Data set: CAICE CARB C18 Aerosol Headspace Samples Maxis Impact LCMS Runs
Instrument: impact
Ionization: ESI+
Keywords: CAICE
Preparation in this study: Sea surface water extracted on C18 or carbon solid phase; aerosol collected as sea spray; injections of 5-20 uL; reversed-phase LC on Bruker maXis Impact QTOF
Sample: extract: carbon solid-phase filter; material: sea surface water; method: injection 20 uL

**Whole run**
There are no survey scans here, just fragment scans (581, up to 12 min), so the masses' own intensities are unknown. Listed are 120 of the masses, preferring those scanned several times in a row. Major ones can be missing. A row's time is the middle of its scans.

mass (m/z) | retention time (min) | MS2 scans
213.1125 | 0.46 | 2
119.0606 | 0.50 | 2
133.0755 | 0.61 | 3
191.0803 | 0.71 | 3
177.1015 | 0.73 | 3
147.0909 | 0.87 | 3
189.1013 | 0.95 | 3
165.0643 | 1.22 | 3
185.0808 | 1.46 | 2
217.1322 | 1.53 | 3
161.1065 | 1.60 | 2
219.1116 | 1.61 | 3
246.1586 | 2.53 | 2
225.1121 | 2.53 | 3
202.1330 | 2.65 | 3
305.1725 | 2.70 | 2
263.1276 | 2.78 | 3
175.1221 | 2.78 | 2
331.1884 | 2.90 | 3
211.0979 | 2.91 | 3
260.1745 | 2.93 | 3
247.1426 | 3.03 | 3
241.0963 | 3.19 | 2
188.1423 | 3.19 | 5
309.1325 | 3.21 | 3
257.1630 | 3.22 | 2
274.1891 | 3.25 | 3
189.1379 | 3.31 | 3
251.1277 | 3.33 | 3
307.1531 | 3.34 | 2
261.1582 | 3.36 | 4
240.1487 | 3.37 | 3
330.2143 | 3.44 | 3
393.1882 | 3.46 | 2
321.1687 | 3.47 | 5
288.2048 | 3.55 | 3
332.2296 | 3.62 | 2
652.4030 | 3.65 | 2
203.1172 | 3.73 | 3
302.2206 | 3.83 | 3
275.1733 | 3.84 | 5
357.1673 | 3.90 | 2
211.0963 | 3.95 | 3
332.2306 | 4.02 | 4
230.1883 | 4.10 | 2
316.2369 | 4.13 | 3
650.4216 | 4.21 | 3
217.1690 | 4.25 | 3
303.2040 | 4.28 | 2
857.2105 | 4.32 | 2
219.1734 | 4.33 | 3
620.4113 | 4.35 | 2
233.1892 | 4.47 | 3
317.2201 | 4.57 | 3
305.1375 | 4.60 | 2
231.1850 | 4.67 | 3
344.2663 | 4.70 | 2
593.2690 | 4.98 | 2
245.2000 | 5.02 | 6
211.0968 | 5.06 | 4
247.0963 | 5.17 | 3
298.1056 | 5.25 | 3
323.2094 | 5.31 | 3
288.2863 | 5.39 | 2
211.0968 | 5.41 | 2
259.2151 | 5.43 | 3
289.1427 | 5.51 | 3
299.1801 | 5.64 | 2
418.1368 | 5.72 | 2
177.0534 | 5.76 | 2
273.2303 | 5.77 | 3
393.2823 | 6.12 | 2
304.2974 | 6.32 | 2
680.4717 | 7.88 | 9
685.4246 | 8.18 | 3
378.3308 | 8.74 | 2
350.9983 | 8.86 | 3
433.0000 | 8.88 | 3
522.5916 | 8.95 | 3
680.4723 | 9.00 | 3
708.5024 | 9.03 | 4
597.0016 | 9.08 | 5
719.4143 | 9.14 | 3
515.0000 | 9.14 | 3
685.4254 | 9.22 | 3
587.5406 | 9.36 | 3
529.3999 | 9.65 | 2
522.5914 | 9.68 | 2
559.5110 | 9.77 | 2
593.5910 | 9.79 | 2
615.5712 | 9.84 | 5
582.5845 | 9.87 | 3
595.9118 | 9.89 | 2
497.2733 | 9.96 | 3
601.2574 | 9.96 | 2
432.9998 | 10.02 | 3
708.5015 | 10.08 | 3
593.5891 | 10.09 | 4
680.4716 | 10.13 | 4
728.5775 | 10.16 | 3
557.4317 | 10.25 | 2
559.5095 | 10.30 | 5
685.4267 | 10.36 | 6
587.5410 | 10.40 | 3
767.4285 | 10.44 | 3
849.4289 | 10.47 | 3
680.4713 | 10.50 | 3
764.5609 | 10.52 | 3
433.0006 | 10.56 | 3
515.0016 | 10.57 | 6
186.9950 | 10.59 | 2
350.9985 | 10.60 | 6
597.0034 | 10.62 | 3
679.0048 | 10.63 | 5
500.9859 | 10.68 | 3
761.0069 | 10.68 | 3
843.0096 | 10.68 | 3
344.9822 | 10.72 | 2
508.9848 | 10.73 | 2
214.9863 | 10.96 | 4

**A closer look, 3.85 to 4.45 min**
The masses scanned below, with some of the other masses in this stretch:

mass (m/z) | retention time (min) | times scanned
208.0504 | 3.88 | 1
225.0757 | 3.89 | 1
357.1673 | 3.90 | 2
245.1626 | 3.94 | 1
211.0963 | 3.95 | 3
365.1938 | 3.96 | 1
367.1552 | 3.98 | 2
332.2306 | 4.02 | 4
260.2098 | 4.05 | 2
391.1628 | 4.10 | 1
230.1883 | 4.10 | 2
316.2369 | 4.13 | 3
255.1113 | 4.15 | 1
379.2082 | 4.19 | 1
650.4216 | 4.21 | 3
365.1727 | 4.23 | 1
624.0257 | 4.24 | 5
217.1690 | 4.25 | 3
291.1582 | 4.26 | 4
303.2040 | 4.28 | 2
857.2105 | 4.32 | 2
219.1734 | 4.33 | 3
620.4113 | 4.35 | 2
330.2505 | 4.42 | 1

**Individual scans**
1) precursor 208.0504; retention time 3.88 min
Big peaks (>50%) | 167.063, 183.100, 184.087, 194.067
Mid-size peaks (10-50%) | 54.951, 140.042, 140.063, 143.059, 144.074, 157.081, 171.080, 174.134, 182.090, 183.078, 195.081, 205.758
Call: Ion formula C12H6N3O+; adduct and structure open. Another ion of the same compound would help confirm this. Much of the strong signal is not assigned to this ion.

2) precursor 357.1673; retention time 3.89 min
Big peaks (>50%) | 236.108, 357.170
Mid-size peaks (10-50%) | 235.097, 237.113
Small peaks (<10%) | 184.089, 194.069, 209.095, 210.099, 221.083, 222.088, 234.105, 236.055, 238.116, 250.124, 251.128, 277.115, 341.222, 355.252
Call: No confident match or formula.

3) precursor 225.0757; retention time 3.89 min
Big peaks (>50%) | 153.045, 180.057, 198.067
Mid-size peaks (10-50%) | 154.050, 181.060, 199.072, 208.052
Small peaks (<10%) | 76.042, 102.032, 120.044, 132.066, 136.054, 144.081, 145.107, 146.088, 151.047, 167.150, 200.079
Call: C12H9N4O+; most likely C12H8N4O as [M+H]+. No structure assigned. Estimated probability 0.93.
Peak formulas, by exact mass:
102.032: C7H4N+
120.044: C7H6NO+
180.057: C11H6N3+
198.067: C11H8N3O+

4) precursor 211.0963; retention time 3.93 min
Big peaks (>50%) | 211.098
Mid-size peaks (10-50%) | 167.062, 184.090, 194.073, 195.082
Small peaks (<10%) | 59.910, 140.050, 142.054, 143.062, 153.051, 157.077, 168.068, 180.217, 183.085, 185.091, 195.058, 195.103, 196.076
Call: Ion formula C12H11N4+; adduct and structure open. A better scan would help confirm this.

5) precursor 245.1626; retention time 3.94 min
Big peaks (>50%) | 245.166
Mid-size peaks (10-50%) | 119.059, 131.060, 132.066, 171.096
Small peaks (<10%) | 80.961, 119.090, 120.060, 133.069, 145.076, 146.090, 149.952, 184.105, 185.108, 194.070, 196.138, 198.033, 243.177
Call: Tentative formulas, best first: C15H21N2O+ 0.67. The first would be C15H20N2O as [M+H]+. If C15H21N2O+: fragment formulas: 185.108 C12H13N2+, 145.076 C9H9N2+, 131.060 C8H7N2+, 119.059 C7H7N2+.

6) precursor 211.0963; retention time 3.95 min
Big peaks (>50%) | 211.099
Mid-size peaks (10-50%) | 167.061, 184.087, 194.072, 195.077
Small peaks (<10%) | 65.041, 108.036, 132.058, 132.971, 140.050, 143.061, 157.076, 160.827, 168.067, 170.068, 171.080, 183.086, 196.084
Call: [M+H]+ of C12H10N4; a weak lead is 2,3-Phenazinediamine, Nc1cc2nc3ccccc3nc2cc1N or something close to it. Estimated probability 0.55.
Possible structures for C12H10N4 [M+H]+ (probability):
2,3-Phenazinediamine, Nc1cc2nc3ccccc3nc2cc1N, p=0.46
phenazine-2,8-diamine, Nc1ccc2nc3ccc(N)cc3nc2c1, p=0.05
phenazine-2,7-diamine, Nc1ccc2nc3cc(N)ccc3nc2c1, p=0.05
phenazine-1,3-diamine, Nc1cc(N)c2nc3ccccc3nc2c1, p=0.03
other, p=0.41
Peak formulas, by exact mass:
140.050: C10H6N+
143.061: C9H7N2+
157.076: C10H9N2+
167.061: C11H7N2+
184.087: C11H10N3+
194.072: C12H8N3+
211.099: C12H11N4+ precursor

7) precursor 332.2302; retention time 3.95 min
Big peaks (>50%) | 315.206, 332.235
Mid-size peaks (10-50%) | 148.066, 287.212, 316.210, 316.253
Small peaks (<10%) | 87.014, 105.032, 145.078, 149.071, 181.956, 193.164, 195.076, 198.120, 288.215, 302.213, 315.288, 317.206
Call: Tentative formulas, best first: C19H30N3O2+ 0.79. The first would be C19H29N3O2 as [M+H]+. If C19H30N3O2+: peaks explained: 315.206 C19H27N2O2+, 287.212 C18H27N2O+, 149.071 C8H9N2O+, 145.078 C9H9N2+. Losses from the precursor: NH3 to 315.206, CH3NO to 287.212.

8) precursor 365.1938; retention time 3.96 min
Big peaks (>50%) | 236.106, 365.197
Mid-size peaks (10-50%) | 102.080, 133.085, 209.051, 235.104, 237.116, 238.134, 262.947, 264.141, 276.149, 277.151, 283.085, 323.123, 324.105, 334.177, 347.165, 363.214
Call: Ion formula probably C21H25N4O2+. A better scan would help confirm this.

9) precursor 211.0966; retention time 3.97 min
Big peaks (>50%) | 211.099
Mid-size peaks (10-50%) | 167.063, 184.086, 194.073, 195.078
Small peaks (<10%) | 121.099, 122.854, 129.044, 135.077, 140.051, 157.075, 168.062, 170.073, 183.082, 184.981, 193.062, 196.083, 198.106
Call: [M+H]+ of C12H10N4; a weak lead is 2,3-Phenazinediamine, Nc1cc2nc3ccccc3nc2cc1N or something close to it. Estimated probability 0.55. Likely class: Diazanaphthalenes.
Possible structures for C12H10N4 [M+H]+ (probability):
2,3-Phenazinediamine, Nc1cc2nc3ccccc3nc2cc1N, p=0.45
phenazine-2,8-diamine, Nc1ccc2nc3ccc(N)cc3nc2c1, p=0.05
phenazine-2,7-diamine, Nc1ccc2nc3cc(N)ccc3nc2c1, p=0.05
phenazine-1,3-diamine, Nc1cc(N)c2nc3ccccc3nc2c1, p=0.03
other, p=0.42
Peak formulas, by exact mass:
129.044: C8H5N2+
140.051: C10H6N+
157.075: C10H9N2+
170.073: C10H8N3+
184.086: C11H10N3+
194.073: C12H8N3+
211.099: C12H11N4+ precursor

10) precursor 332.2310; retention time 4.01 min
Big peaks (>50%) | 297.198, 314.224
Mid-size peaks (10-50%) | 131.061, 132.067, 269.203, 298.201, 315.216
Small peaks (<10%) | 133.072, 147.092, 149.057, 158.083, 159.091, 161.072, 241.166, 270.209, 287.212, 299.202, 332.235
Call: Tentative formulas, best first: C19H30N3O2+ 0.81. The first would be C19H29N3O2 as [M+H]+. If C19H30N3O2+: assigned ions: 314.224 C19H28N3O+, 297.198 C19H25N2O+, 287.212 C18H27N2O+, 269.203 C18H25N2+, 161.072 C9H9N2O+, 159.091 C10H11N2+, 147.092 C9H11N2+, 131.061 C8H7N2+. Losses from the precursor: H2O to 314.224, H2O + NH3 to 297.198.

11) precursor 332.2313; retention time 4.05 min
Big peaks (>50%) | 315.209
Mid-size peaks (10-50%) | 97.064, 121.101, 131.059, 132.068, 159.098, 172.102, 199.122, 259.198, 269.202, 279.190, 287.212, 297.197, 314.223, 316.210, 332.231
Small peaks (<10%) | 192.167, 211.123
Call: Ion formula probably C19H30N3O2+. Estimated probability 0.62.
Peak formulas, by exact mass:
97.064: C6H9O+
121.101: C9H13+
131.059: C8H7N2+
199.122: C13H15N2+
269.202: C18H25N2+
287.212: C18H27N2O+
297.197: C19H25N2O+
314.223: C19H28N3O+
315.209: C19H27N2O2+
332.231: C19H30N3O2+ precursor

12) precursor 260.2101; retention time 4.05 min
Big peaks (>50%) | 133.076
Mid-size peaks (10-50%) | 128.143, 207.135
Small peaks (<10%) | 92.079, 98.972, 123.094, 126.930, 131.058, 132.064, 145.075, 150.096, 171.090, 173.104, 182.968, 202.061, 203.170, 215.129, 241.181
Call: Small ions: 128.143 C8H18N+.

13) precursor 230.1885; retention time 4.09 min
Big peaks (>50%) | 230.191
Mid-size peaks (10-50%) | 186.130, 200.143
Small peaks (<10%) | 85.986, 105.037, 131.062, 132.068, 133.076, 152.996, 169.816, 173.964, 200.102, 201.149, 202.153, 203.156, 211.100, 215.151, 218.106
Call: Ion formula probably C16H24N+. A better scan would help confirm this.

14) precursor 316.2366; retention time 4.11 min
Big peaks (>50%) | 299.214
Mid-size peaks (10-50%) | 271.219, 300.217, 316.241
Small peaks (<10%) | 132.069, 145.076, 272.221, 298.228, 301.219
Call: C19H30N3O+; most likely C19H29N3O as [M+H]+. No structure assigned. Estimated probability 0.98.
Possible structures for C19H29N3O [M+H]+ (probability):
NC(=O)CCCCCCCCCCCc1nc2ccccc2[nH]1 (in silico), p=0.21
other, p=0.79
Peak formulas, by exact mass:
145.076: C9H9N2+
271.219: C18H27N2+
299.214: C19H27N2O+
316.241: C19H30N3O+ precursor

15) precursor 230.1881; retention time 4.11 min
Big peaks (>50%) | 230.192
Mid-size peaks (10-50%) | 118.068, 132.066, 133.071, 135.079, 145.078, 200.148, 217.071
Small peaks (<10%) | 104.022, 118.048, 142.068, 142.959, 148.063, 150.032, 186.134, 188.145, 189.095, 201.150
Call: Ion formula probably C16H24N+. A better scan would help confirm this.

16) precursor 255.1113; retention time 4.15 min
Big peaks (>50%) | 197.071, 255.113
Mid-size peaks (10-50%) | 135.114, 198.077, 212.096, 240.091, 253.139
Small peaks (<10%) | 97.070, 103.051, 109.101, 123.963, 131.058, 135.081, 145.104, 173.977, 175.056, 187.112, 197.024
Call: Ion formula probably C15H15N2O2+. Estimated probability 0.57.
Possible structures for C15H14N2O2 [M+H]+ (probability):
Dehydrocrenatidine, C=Cc1ncc(OC)c2c1[nH]c1c(OC)cccc12, p=0.12
other, p=0.88
Peak formulas, by exact mass:
103.051: C3H7N2O2+
135.081: C9H11O+
187.112: C13H15O+
197.071: C12H9N2O+
255.113: C15H15N2O2+ precursor

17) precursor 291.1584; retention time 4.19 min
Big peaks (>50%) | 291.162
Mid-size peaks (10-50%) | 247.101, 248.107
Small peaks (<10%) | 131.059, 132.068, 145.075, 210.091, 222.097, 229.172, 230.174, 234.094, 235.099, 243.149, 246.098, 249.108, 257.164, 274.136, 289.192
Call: Reads as metal adduct ion. Estimated probability 0.75.

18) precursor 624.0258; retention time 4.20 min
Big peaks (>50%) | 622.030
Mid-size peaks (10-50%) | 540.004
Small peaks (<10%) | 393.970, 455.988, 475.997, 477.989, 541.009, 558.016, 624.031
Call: Reads as inorganic or metal-containing ion. A better scan would help confirm this. Estimated probability 0.64.

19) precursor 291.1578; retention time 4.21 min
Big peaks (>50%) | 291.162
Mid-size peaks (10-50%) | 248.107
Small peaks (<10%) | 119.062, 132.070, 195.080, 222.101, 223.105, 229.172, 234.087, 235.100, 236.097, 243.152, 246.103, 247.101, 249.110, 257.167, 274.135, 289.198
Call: Reads as metal adduct ion. Estimated probability 0.75.

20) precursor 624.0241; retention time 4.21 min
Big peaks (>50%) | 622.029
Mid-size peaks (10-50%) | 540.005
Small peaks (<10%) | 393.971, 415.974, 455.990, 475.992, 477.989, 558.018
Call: Reads as inorganic or metal-containing ion. A better scan would help confirm this. Estimated probability 0.73.

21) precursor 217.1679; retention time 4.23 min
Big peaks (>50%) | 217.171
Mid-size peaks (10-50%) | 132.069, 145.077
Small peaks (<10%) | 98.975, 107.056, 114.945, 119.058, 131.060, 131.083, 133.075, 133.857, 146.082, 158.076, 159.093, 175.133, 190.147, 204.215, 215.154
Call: Tentatively 2-heptyl-1H-benzimidazole, CCCCCCCc1nc2ccccc2[nH]1 (C14H20N2, [M+H]+). Estimated probability 0.69.
Possible structures for C14H20N2 [M+H]+ (probability):
2-heptyl-1H-benzimidazole, CCCCCCCc1nc2ccccc2[nH]1, p=0.69
other, p=0.31
Peak formulas, by exact mass:
131.060: C8H7N2+
133.075: C8H9N2+
145.077: C9H9N2+
217.171: C14H21N2+ precursor

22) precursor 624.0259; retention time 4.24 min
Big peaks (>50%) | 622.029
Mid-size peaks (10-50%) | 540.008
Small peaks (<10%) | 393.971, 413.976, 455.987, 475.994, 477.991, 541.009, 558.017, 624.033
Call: Reads as inorganic or metal-containing ion. A better scan would help confirm this. Estimated probability 0.61.

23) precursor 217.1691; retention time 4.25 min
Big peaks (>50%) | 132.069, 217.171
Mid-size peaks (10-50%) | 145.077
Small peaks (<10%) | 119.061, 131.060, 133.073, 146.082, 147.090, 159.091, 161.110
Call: Likely 2-heptyl-1H-benzimidazole, CCCCCCCc1nc2ccccc2[nH]1 (C14H20N2, [M+H]+). Estimated probability 0.71.
Possible structures for C14H20N2 [M+H]+ (probability):
2-heptyl-1H-benzimidazole, CCCCCCCc1nc2ccccc2[nH]1, p=0.71
other, p=0.29
Peak formulas, by exact mass:
119.061: C7H7N2+
131.060: C8H7N2+
145.077: C9H9N2+
217.171: C14H21N2+ precursor

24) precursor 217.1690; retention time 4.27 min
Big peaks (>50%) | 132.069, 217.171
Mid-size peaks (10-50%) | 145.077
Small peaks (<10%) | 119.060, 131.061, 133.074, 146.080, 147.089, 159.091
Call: Tentatively 2-heptyl-1H-benzimidazole, CCCCCCCc1nc2ccccc2[nH]1 (C14H20N2, [M+H]+). A better scan would help confirm this. Estimated probability 0.65.
Possible structures for C14H20N2 [M+H]+ (probability):
2-heptyl-1H-benzimidazole, CCCCCCCc1nc2ccccc2[nH]1, p=0.65
other, p=0.35
Peak formulas, by exact mass:
119.060: C7H7N2+
131.061: C8H7N2+
145.077: C9H9N2+
159.091: C10H11N2+
217.171: C14H21N2+ precursor

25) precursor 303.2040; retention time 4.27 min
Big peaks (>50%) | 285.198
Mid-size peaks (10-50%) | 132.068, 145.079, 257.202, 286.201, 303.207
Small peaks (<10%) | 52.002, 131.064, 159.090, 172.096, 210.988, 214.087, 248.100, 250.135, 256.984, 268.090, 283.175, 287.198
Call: C18H27N2O2+; most likely C18H26N2O2 as [M+H]+. No structure assigned. A better scan would help confirm this. Estimated probability 0.76.
Peak formulas, by exact mass:
159.090: C10H11N2+
257.202: C17H25N2+
285.198: C18H25N2O+
303.207: C18H27N2O2+ precursor

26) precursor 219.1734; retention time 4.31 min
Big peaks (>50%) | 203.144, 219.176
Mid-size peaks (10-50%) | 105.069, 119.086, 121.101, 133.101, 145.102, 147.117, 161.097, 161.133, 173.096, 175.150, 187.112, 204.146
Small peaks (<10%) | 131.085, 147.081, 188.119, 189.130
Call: Ion formula C15H23O+; adduct and structure open. A better scan would help confirm this. Estimated probability 0.98.
Peak formulas, by exact mass:
105.069: C8H9+
119.086: C9H11+
121.101: C9H13+
131.085: C10H11+
133.101: C10H13+
145.102: C11H13+
147.081: C10H11O+
147.117: C11H15+
161.097: C11H13O+
161.133: C12H17+
175.150: C13H19+
203.144: C14H19O+

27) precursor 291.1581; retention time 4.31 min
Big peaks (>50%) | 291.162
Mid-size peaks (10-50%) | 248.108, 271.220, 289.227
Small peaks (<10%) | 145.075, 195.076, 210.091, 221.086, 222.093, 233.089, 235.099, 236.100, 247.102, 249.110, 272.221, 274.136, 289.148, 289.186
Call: C18H19N4+; most likely C18H18N4 as [M+H]+. No structure assigned. A better scan would help confirm this. Estimated probability 0.71.
Possible structures for C18H18N4 [M+H]+ (probability):
spiro[1,3-dihydroimidazo[4,5-b]phenazine-2,1'-cyclohexane], c1ccc2nc3cc4c(cc3nc2c1)NC1(CCCCC1)N4, p=0.19
other, p=0.81
Peak formulas, by exact mass:
145.075: C9H9N2+
235.099: C14H11N4+
274.136: C18H16N3+
291.162: C18H19N4+ precursor

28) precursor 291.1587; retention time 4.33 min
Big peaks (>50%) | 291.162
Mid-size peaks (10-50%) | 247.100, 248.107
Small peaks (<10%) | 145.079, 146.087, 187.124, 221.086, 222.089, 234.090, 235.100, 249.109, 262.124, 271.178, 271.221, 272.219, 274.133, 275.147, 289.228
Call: Reads as metal adduct ion. A better scan would help confirm this. Estimated probability 0.72.

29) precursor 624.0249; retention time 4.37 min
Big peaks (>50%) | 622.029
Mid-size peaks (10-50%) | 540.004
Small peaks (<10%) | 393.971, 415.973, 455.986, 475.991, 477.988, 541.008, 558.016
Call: Reads as inorganic or metal-containing ion. A better scan would help confirm this. Estimated probability 0.66.

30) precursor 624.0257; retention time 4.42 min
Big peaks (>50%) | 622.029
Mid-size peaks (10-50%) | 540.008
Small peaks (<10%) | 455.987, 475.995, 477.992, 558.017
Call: Reads as inorganic or metal-containing ion. A better scan would help confirm this. Estimated probability 0.61.

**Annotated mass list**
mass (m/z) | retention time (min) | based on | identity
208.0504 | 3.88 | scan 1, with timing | probably [M+H-NH3]+ of the molecule that gives 225.0757 (C12H8N4O)
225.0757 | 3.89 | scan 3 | probably C12H8N4O [M+H]+
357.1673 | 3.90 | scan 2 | unknown
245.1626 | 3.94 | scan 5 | unknown
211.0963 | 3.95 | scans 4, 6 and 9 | tentatively 2,3-Phenazinediamine or an isomer, C12H10N4 [M+H]+
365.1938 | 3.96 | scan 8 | tentatively C21H25N4O2+
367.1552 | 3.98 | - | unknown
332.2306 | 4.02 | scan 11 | tentatively C19H30N3O2+
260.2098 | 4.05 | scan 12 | unknown
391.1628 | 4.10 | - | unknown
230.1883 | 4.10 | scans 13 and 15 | tentatively C16H24N+
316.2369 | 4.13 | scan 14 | probably C19H29N3O [M+H]+
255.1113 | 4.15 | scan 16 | tentatively C15H15N2O2+
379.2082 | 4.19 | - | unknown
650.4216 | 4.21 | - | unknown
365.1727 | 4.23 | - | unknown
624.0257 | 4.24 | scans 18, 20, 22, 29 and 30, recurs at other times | probably an inorganic or metal-containing ion (perhaps background, or a peak's tail)
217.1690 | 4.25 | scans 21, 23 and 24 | likely 2-heptyl-1H-benzimidazole, C14H20N2 [M+H]+
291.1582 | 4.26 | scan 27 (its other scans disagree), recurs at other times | probably C18H18N4 [M+H]+ (perhaps background, or a peak's tail)
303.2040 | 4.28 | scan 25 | probably C18H26N2O2 [M+H]+
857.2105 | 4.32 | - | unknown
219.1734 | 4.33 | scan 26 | probably C15H23O+
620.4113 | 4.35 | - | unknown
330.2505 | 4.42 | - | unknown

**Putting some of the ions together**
- At 3.89 min, 2 masses probably come from one molecule, C12H8N4O: 225.0757 [M+H]+ and 208.0504 [M+H-NH3]+.